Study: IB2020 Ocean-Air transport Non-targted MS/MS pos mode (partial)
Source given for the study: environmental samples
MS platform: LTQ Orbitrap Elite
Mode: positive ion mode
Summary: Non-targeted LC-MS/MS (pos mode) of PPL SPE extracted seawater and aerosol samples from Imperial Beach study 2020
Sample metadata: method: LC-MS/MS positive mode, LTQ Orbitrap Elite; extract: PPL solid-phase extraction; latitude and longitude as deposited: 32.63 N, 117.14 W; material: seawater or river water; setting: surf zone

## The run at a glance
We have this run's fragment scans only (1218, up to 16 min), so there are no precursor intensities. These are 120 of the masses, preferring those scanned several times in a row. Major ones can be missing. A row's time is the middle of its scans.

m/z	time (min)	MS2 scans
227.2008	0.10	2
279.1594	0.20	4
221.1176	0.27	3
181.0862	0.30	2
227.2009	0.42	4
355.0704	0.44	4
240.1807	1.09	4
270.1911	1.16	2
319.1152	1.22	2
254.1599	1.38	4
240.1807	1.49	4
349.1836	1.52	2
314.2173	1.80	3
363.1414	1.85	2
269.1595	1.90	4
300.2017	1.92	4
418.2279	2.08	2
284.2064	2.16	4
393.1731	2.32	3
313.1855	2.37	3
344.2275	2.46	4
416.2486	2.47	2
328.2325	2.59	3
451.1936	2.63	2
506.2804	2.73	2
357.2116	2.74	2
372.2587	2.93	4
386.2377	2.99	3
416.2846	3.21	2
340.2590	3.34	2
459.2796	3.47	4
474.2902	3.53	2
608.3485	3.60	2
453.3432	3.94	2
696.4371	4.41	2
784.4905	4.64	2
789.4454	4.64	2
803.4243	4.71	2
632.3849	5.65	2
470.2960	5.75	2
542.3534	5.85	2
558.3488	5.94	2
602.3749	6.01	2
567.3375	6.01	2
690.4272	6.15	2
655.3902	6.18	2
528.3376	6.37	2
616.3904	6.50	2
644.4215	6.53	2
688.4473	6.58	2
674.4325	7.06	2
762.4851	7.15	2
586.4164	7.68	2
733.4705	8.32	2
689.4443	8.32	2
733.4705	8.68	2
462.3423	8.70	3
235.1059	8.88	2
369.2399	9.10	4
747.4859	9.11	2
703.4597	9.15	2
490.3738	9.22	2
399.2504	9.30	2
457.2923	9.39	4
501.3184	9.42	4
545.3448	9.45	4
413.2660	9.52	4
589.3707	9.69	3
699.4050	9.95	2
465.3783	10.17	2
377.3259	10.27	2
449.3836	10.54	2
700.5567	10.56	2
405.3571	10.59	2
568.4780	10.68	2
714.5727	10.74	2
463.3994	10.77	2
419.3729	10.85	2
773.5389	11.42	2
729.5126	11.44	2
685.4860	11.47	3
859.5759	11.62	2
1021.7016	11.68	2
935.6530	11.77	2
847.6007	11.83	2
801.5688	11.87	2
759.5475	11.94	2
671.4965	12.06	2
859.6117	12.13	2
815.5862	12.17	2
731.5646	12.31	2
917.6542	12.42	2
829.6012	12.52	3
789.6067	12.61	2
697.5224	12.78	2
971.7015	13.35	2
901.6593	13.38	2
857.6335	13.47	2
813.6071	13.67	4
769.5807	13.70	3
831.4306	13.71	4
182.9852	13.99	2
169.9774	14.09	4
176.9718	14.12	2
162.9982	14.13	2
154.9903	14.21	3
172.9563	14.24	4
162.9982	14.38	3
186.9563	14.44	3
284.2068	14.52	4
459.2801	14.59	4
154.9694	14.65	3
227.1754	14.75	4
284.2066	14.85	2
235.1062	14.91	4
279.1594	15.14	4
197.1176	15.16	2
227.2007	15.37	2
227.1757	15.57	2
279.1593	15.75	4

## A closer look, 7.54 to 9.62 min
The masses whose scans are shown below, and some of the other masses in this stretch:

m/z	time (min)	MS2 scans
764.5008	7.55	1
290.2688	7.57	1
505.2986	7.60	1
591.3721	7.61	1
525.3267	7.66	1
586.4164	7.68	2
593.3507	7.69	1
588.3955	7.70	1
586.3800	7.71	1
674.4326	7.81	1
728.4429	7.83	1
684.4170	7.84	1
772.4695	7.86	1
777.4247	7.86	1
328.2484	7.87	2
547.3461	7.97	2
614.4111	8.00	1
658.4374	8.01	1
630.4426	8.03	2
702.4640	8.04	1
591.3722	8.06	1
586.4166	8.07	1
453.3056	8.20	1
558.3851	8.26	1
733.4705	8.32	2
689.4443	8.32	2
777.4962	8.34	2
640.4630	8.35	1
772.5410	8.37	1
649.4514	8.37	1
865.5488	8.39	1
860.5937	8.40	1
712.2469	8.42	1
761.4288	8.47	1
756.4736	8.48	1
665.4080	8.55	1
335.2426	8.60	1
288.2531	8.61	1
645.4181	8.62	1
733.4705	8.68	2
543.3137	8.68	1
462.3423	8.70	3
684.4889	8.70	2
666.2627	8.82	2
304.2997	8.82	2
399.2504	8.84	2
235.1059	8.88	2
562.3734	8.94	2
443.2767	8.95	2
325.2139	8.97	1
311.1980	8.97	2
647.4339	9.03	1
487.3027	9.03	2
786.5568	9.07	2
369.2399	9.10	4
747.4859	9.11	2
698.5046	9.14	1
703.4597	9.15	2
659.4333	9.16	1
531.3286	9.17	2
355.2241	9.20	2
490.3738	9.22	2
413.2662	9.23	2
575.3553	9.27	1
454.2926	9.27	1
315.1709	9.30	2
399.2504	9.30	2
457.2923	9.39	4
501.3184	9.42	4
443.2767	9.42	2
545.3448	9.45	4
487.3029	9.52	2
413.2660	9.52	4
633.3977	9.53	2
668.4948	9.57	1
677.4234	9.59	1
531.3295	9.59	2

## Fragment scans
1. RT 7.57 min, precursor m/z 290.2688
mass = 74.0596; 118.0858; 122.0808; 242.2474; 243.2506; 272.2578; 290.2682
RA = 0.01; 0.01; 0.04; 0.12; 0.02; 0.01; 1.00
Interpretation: Ion C16H36NO3+, likely [M+H]+ of C16H35NO3; structure open. Likely class: Organonitrogen compounds.
Ranked candidates for C16H35NO3 [M+H]+:
N,N-bis(2-hydroxyethyl)dodecan-1-amine oxide, CCCCCCCCCCCC[N+]([O-])(CCO)CCO 0.46
not listed 0.54
Peak formulas, by exact mass:
74.0596 C3H8NO+
118.0858 C5H12NO2+
122.0808 C4H12NO3+
242.2474 C15H32NO+ (CH4O2 lost)
272.2578 C16H34NO2+ (H2O lost)
290.2682 C16H36NO3+ precursor

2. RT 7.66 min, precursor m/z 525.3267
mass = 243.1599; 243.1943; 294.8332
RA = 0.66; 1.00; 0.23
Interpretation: Best ion formula, uncertain: C25H49O11+. This ion alone may not settle the call.
Peak formulas, by exact mass:
243.1943 C14H27O3+

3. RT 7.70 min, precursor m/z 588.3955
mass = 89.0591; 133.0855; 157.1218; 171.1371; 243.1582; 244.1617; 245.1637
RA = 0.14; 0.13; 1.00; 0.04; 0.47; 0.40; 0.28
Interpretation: [M+NH4]+ of C27H54O12; best candidate, uncertain: CCCCCCC(=O)OCCOCCOCCOCCOCCOCCOCCOCCOCCOCCO.
Ranked candidates for C27H54O12 [M+NH4]+:
CCCCCCC(=O)OCCOCCOCCOCCOCCOCCOCCOCCOCCOCCO 0.50
not listed 0.50
Peak formulas, by exact mass:
89.0591 C4H9O2+
157.1218 C9H17O2+
171.1371 C10H19O2+
243.1582 C13H23O4+

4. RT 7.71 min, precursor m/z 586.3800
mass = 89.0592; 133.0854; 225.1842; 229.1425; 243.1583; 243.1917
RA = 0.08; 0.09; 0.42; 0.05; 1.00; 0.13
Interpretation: Ion C27H56NO12+, likely [M+NH4]+ of C27H52O12; structure open.
Peak formulas, by exact mass:
89.0592 C4H9O2+
225.1842 C14H25O2+
229.1425 C12H21O4+
243.1583 C13H23O4+

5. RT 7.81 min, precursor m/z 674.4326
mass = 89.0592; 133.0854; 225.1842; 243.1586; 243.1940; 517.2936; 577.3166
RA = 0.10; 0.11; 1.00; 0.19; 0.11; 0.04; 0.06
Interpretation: Ion C31H64NO14+, likely [M+NH4]+ of C31H60O14; structure open. A better scan would help confirm this.
Peak formulas, by exact mass:
89.0592 C4H9O2+
225.1842 C14H25O2+
243.1586 C13H23O4+
243.1940 C14H27O3+

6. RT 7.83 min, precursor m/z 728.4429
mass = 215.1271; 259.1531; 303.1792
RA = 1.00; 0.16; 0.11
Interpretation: Ion C34H66NO15+, likely [M+NH4]+ of C34H62O15; structure open.
Ranked candidates for C34H62O15 [M+NH4]+:
O=C(O)CCCCCCCC(=O)OCCOCCOCCOCCOCCOCCOCCOCCOC(=O)CCCCCCCC(=O)O (in silico) 0.15
not listed 0.85
Peak formulas, by exact mass:
215.1271 C11H19O4+
259.1531 C13H23O5+
303.1792 C15H27O6+

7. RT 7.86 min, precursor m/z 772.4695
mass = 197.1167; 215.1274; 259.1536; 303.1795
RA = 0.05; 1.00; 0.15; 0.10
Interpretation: Best ion formula, uncertain: C36H70NO16+.
Ranked candidates for C36H66O16 [M+NH4]+:
O=C(O)CCCCCCCC(=O)OCCOCCOCCOCCOCCOCCOCCOCCOCCOC(=O)CCCCCCCC(=O)O (in silico) 0.15
not listed 0.85
Peak formulas, by exact mass:
197.1167 C11H17O3+
215.1274 C11H19O4+
259.1536 C13H23O5+
303.1795 C15H27O6+

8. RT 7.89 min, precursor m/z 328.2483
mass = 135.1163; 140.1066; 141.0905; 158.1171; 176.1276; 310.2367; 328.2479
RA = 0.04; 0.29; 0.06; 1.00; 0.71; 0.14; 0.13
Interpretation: Level 3: C18H33NO4 | [M+H]+ | CC(C)CC1NC(=O)CCCCCCCC(C)OC(=O)CC1O or isomer.
Peak formulas, by exact mass:
135.1163 C10H15+
140.1066 C8H14NO+
158.1171 C8H16NO2+
176.1276 C8H18NO3+
310.2367 C18H32NO3+ (H2O lost)
328.2479 C18H34NO4+ precursor

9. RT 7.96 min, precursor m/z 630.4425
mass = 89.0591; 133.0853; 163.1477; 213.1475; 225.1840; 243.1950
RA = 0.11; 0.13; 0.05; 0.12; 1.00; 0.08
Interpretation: Tentatively CCCCCCCCCC(=O)OCCOCCOCCOCCOCCOCCOCCOCCOCCOCCO or a related isomer (C30H60O12, [M+NH4]+). Likely class: Fatty Acyls.
Peak formulas, by exact mass:
89.0591 C4H9O2+
163.1477 C12H19+
213.1475 C12H21O3+
225.1840 C14H25O2+
243.1950 C14H27O3+

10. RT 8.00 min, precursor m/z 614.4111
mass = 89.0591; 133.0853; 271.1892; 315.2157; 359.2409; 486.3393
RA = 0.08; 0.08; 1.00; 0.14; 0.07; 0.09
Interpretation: Small ions: 89.0591 C4H9O2+.

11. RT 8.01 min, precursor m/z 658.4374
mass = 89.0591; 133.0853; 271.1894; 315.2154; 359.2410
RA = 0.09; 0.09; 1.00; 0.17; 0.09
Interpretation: Small ions: 89.0591 C4H9O2+.

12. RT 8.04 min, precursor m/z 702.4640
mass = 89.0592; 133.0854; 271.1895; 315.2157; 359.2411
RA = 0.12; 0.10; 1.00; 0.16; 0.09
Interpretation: Small ions: 89.0592 C4H9O2+. Ranked ion formulas (unconfirmed): C33H68NO14+ 0.41.

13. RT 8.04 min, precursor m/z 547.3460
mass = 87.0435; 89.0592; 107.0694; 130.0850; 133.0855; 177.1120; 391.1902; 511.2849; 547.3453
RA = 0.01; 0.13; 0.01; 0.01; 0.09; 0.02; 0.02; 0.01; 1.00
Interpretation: Small ions: 107.0694 C4H11O3+, 89.0592 C4H9O2+, 87.0435 C4H7O2+. Possible markers: 89.0592 (polyethylene glycol unit).

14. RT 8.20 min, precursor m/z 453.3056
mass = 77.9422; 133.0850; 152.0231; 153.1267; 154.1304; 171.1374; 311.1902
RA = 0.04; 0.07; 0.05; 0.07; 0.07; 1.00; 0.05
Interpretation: Best ion formula, uncertain: C22H45O9+. This ion alone may not settle the call.
Peak formulas, by exact mass:
153.1267 C10H17O+
171.1374 C10H19O2+

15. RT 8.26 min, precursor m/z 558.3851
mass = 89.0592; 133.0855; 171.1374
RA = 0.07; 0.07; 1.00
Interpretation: Likely CCCCCCCC(=O)OCCOCCOCCOCCOCCOCCOCCOCCOCCO (C26H52O11, [M+NH4]+). Likely class: Fatty Acyls.
Ranked candidates for C26H52O11 [M+NH4]+:
CCCCCCCC(=O)OCCOCCOCCOCCOCCOCCOCCOCCOCCO 0.74
CCCCC(CC)C(=O)OCCOCCOCCOCCOCCOCCOCCOCCOCCO 0.05
not listed 0.21
Peak formulas, by exact mass:
89.0592 C4H9O2+ (*CCOCCO)
171.1374 C10H19O2+ (*CCOC(=O)CCCCCCC)

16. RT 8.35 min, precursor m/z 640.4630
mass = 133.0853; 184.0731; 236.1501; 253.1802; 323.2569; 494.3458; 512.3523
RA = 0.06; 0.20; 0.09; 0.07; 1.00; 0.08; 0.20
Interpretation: Best ion formula, uncertain: C32H66NO11+. This ion alone may not settle the call.
Peak formulas, by exact mass:
323.2569 C20H35O3+

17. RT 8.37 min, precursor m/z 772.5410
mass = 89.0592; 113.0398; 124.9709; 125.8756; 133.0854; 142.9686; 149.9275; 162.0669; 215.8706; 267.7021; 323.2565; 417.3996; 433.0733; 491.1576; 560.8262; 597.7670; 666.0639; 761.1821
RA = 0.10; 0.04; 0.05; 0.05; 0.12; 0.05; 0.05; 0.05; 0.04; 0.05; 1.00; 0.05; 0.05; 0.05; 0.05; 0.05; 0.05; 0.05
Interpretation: Small ions: 89.0592 C4H9O2+.

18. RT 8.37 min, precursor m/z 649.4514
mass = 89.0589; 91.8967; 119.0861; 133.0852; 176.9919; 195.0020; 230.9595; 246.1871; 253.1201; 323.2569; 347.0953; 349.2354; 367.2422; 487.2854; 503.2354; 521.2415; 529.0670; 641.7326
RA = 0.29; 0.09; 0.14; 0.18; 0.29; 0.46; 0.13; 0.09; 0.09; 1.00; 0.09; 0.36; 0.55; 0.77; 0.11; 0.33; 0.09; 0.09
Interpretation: Best ion formula, uncertain: C32H66NaO11+. This ion alone may not settle the call.

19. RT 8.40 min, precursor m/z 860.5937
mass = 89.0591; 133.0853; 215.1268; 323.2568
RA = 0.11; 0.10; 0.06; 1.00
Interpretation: Small ions: 89.0591 C4H9O2+.

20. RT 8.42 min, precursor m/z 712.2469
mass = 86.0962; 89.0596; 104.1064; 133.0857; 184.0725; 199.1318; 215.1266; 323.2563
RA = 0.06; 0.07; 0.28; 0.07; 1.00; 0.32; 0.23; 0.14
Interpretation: Small ions: 104.1064 C5H14NO+, 89.0596 C4H9O2+, 86.0962 C5H12N+. Possible markers: 104.1064 (choline). Ranked ion formulas (unconfirmed): C32H42NO17+ 0.33.

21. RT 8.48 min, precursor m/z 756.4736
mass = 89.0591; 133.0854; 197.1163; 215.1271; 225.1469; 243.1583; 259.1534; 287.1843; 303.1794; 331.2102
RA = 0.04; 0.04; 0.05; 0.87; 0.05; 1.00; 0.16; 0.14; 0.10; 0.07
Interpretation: Ranked ion formulas (unconfirmed): C36H70NO15+ 0.44.

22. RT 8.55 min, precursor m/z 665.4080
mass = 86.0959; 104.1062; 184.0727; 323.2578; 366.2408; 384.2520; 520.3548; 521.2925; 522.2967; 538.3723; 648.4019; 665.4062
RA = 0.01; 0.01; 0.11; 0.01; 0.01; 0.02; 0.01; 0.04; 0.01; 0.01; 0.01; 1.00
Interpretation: Small ions: 104.1062 C5H14NO+, 86.0959 C5H12N+.

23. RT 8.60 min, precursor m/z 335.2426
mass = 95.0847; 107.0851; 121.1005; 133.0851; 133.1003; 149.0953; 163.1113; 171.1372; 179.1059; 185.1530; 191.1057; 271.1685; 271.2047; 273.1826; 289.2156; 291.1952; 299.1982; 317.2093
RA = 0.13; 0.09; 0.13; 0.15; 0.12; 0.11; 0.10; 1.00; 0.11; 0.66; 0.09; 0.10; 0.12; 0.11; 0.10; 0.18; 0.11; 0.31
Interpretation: Ion C17H35O6+, likely [M+H]+ of C17H34O6; structure open. A better scan would help confirm this.
Ranked candidates for C17H34O6 [M+H]+:
2-[2-[2-(2-methoxyethoxy)ethoxy]ethoxy]ethyl octanoate, CCCCCCCC(=O)OCCOCCOCCOCCOC 0.12
2-[2-[2-(2-hydroxyethoxy)ethoxy]ethoxy]ethyl nonanoate, CCCCCCCCC(=O)OCCOCCOCCOCCO 0.04
not listed 0.84
Peak formulas, by exact mass:
95.0847 C7H11+
107.0851 C8H11+
121.1005 C9H13+
149.0953 C10H13O+
163.1113 C11H15O+
171.1372 C10H19O2+
179.1059 C11H15O2+
185.1530 C11H21O2+

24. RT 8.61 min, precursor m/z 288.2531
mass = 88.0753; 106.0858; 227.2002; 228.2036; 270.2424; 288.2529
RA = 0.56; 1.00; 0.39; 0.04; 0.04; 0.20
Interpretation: [M+H]+ of Lauryl diethanolamide (C16H33NO3); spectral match. CCCCCCCCCCCC(=O)N(CCO)CCO Chain isomers are possible. Belongs to Lipids and lipid-like molecules > Fatty Acyls.
Peak formulas, by exact mass:
88.0753 C4H10NO+
106.0858 C4H12NO2+
227.2002 C14H27O2+ (C2H7NO lost)
270.2424 C16H32NO2+ (H2O lost)
288.2529 C16H34NO3+ precursor

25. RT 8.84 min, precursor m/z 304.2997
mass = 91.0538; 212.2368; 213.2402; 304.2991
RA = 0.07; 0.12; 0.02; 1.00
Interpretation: Benzododecinium, CCCCCCCCCCCC[N+](C)(C)Cc1ccccc1 or a close isomer (C21H38N, [M]+). Likely class: Benzene and substituted derivatives.
Peak formulas, by exact mass:
91.0538 C7H7+
212.2368 C14H30N+ (C7H8 lost)
304.2991 C21H38N+ precursor

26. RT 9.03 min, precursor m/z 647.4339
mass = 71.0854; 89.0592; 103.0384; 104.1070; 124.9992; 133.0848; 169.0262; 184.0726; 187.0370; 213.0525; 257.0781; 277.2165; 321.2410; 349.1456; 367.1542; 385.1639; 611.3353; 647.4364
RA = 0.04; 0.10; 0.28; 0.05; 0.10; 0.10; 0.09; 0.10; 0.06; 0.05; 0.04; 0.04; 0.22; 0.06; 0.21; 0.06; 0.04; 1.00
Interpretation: Small ions: 104.1070 C5H14NO+, 103.0384 C4H7O3+, 89.0592 C4H9O2+, 71.0854 C5H11+. Possible markers: 104.1070 (choline), 89.0592 (polyethylene glycol unit).

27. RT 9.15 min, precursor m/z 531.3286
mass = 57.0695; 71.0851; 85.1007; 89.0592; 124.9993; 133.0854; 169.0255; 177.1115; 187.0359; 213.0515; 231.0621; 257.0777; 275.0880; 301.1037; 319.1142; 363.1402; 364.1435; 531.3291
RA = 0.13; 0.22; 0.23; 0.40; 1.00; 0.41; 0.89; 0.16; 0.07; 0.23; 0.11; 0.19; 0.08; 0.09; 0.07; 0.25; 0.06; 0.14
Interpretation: Ion C24H52O10P+, likely [M+H]+ of C24H51O10P; structure open. Likely class: Organic phosphoric acids and derivatives.
Ranked candidates for C24H51O10P [M+H]+:
CCCCCCCCCCCCOCCOCCOCCOCCOCCOCCOP(=O)(O)O (in silico) 0.21
not listed 0.79
Peak formulas, by exact mass:
57.0695 C4H9+
71.0851 C5H11+
85.1007 C6H13+
89.0592 C4H9O2+
124.9993 C2H6O4P+
169.0255 C4H10O5P+
177.1115 C8H17O4+
187.0359 C4H12O6P+
213.0515 C6H14O6P+
231.0621 C6H16O7P+
257.0777 C8H18O7P+
275.0880 C8H20O8P+
301.1037 C10H22O8P+
319.1142 C10H24O9P+
363.1402 C12H28O10P+
531.3291 C24H52O10P+ precursor

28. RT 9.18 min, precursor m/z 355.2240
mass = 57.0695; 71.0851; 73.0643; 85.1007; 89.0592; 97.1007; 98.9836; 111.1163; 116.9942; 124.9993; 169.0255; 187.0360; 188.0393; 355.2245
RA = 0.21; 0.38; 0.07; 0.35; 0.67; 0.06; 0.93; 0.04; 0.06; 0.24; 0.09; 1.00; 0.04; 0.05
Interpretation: Ion C16H36O6P+, likely [M+H]+ of C16H35O6P; structure open. Likely class: Organic phosphoric acids and derivatives.
Ranked candidates for C16H35O6P [M+H]+:
2-(2-dodecoxyethoxy)ethyl dihydrogen phosphate, CCCCCCCCCCCCOCCOCCOP(=O)(O)O 0.46
not listed 0.54
Peak formulas, by exact mass:
57.0695 C4H9+
71.0851 C5H11+
73.0643 C4H9O+
85.1007 C6H13+
89.0592 C4H9O2+
97.1007 C7H13+
98.9836 H4O4P+
111.1163 C8H15+
124.9993 C2H6O4P+
169.0255 C4H10O5P+
187.0360 C4H12O6P+
355.2245 C16H36O6P+ precursor

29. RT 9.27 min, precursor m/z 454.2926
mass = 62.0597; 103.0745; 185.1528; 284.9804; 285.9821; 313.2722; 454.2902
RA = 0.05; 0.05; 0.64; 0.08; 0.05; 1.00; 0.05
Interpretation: lysophosphatidylethanolamine; LPE 16:0; C21H44NO7P; [M+H]+.
Peak formulas, by exact mass:
62.0597 C2H8NO+
103.0745 C5H11O2+
185.1528 C11H21O2+
313.2722 C19H37O3+
454.2902 C21H45NO7P+ precursor

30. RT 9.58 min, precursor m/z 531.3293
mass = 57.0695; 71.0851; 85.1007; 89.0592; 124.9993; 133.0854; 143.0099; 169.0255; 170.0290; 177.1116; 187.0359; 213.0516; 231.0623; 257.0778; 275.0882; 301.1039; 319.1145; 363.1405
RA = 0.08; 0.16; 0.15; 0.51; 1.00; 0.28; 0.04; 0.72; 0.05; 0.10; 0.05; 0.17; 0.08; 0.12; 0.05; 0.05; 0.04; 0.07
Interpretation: Ion C24H52O10P+, likely [M+H]+ of C24H51O10P; structure open. Likely class: Organic phosphoric acids and derivatives.
Ranked candidates for C24H51O10P [M+H]+:
CCCCCCCCCCCCOCCOCCOCCOCCOCCOCCOP(=O)(O)O (in silico) 0.21
not listed 0.79
Peak formulas, by exact mass:
57.0695 C4H9+
71.0851 C5H11+
85.1007 C6H13+
89.0592 C4H9O2+
124.9993 C2H6O4P+
143.0099 C2H8O5P+
169.0255 C4H10O5P+
177.1116 C8H17O4+
187.0359 C4H12O6P+
213.0516 C6H14O6P+
231.0623 C6H16O7P+
257.0778 C8H18O7P+
275.0882 C8H20O8P+
301.1039 C10H22O8P+
319.1145 C10H24O9P+
363.1405 C12H28O10P+

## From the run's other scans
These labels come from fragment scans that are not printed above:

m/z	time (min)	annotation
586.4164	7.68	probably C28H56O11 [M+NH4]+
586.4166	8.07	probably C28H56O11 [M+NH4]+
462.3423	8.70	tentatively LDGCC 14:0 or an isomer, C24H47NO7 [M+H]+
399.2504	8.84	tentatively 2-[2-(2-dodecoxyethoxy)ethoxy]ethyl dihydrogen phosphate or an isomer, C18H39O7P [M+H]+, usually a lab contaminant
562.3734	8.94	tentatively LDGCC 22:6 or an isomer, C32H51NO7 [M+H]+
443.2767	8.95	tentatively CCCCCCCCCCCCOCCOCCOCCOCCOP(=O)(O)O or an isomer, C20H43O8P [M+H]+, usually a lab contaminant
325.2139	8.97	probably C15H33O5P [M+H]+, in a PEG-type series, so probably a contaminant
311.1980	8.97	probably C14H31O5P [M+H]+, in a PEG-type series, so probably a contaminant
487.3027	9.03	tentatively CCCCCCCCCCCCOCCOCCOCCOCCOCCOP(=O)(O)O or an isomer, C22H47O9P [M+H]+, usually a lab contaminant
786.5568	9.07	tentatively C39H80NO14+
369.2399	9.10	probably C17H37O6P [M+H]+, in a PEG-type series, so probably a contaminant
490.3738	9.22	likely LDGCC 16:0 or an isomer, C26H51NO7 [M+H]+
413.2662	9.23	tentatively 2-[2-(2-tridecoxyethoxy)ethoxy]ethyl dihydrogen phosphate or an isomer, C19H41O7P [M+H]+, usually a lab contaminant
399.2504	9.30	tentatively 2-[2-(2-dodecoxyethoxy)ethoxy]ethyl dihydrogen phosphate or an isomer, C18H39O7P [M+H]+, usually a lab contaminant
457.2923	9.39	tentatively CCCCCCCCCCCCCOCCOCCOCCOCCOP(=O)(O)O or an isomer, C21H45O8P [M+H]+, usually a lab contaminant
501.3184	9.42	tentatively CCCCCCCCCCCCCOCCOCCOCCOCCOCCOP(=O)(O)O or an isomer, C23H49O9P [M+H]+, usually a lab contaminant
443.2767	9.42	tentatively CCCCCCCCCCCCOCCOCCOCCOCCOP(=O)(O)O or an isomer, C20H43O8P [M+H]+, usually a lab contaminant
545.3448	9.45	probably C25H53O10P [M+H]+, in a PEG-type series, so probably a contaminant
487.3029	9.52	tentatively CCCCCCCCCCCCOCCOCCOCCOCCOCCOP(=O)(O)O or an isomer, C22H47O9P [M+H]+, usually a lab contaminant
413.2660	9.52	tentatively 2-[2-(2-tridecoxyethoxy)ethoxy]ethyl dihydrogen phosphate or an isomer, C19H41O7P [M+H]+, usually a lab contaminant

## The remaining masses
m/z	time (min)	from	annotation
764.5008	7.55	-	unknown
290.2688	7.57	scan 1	probably C16H35NO3 [M+H]+
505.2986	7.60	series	likely a PEG-type polymer or detergent, in a series with steps of C2H4O
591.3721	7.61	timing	probably [M+Na]+ of the molecule that gives 586.4164 (C28H56O11)
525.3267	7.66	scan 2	tentatively C25H49O11+
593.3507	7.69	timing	probably [M+Na]+ of the molecule that gives 588.3955 (tentatively CCCCCCC(=O)OCCOCCOCCOCCOCCOCCOCCOCCOCCOCCO), usually a lab contaminant
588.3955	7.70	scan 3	tentatively CCCCCCC(=O)OCCOCCOCCOCCOCCOCCOCCOCCOCCOCCO, C27H54O12 [M+NH4]+, usually a lab contaminant
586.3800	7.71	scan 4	probably C27H52O12 [M+NH4]+
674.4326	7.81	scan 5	probably C31H60O14 [M+NH4]+
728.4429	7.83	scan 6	probably C34H62O15 [M+NH4]+
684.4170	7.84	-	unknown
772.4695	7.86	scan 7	tentatively C36H70NO16+
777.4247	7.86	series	likely a PEG-type polymer or detergent, in a series with steps of C2H4O
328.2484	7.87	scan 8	tentatively CC(C)CC1NC(=O)CCCCCCCC(C)OC(=O)CC1O or an isomer, C18H33NO4 [M+H]+
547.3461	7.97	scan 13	unknown
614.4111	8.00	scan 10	unknown
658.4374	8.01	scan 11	unknown
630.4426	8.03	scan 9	tentatively CCCCCCCCCC(=O)OCCOCCOCCOCCOCCOCCOCCOCCOCCOCCO or an isomer, C30H60O12 [M+NH4]+, usually a lab contaminant
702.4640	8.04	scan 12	unknown
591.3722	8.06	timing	probably [M+Na]+ of the molecule that gives 586.4166 (C28H56O11)
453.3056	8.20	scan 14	tentatively C22H45O9+
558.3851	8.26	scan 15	likely CCCCCCCC(=O)OCCOCCOCCOCCOCCOCCOCCOCCOCCO, C26H52O11 [M+NH4]+, usually a lab contaminant
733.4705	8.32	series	likely a PEG-type polymer or detergent, in a series with steps of C2H4O
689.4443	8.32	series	likely a PEG-type polymer or detergent, in a series with steps of C2H4O
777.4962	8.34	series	likely a PEG-type polymer or detergent, in a series with steps of C2H4O
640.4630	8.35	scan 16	tentatively C32H66NO11+
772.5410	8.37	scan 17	unknown
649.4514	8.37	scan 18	tentatively C32H66NaO11+
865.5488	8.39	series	likely a PEG-type polymer or detergent, in a series with steps of C2H4O
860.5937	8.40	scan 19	unknown
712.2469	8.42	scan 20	unknown
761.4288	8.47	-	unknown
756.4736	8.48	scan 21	unknown
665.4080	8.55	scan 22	unknown
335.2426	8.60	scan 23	probably C17H34O6 [M+H]+
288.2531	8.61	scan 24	putatively Lauryl diethanolamide or an isomer, C16H33NO3 [M+H]+, usually a lab contaminant
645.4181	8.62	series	likely a PEG-type polymer or detergent, in a series with steps of C2H4O
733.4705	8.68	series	likely a PEG-type polymer or detergent, in a series with steps of C2H4O
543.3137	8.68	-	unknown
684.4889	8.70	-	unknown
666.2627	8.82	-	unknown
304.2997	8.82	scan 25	Benzododecinium or an isomer, C21H38N [M]+, usually a lab contaminant
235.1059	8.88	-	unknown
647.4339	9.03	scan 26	unknown
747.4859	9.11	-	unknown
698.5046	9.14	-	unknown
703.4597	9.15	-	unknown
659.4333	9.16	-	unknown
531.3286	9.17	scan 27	probably C24H51O10P [M+H]+, in a PEG-type series, so probably a contaminant
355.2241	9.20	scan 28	probably C16H35O6P [M+H]+, in a PEG-type series, so probably a contaminant
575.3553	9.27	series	likely a PEG-type polymer or detergent, in a series with steps of C2H4O
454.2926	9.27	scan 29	LPE 16:0, C21H44NO7P [M+H]+
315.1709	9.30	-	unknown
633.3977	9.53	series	likely a PEG-type polymer or detergent, in a series with steps of C2H4O
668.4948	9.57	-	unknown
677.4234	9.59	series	likely a PEG-type polymer or detergent, in a series with steps of C2H4O
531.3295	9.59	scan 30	probably C24H51O10P [M+H]+, in a PEG-type series, so probably a contaminant

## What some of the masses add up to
- At 7.68 min, 2 masses probably come from one molecule, C28H56O11: 586.4164 [M+NH4]+ and 591.3721 [M+Na]+.
- At 7.70 min, 2 masses probably come from one molecule, tentatively CCCCCCC(=O)OCCOCCOCCOCCOCCOCCOCCOCCOCCOCCO (C27H54O12), usually a lab contaminant: 588.3955 [M+NH4]+ and 593.3507 [M+Na]+.
- At 8.07 min, 2 masses probably come from one molecule, C28H56O11: 586.4166 [M+NH4]+ and 591.3722 [M+Na]+.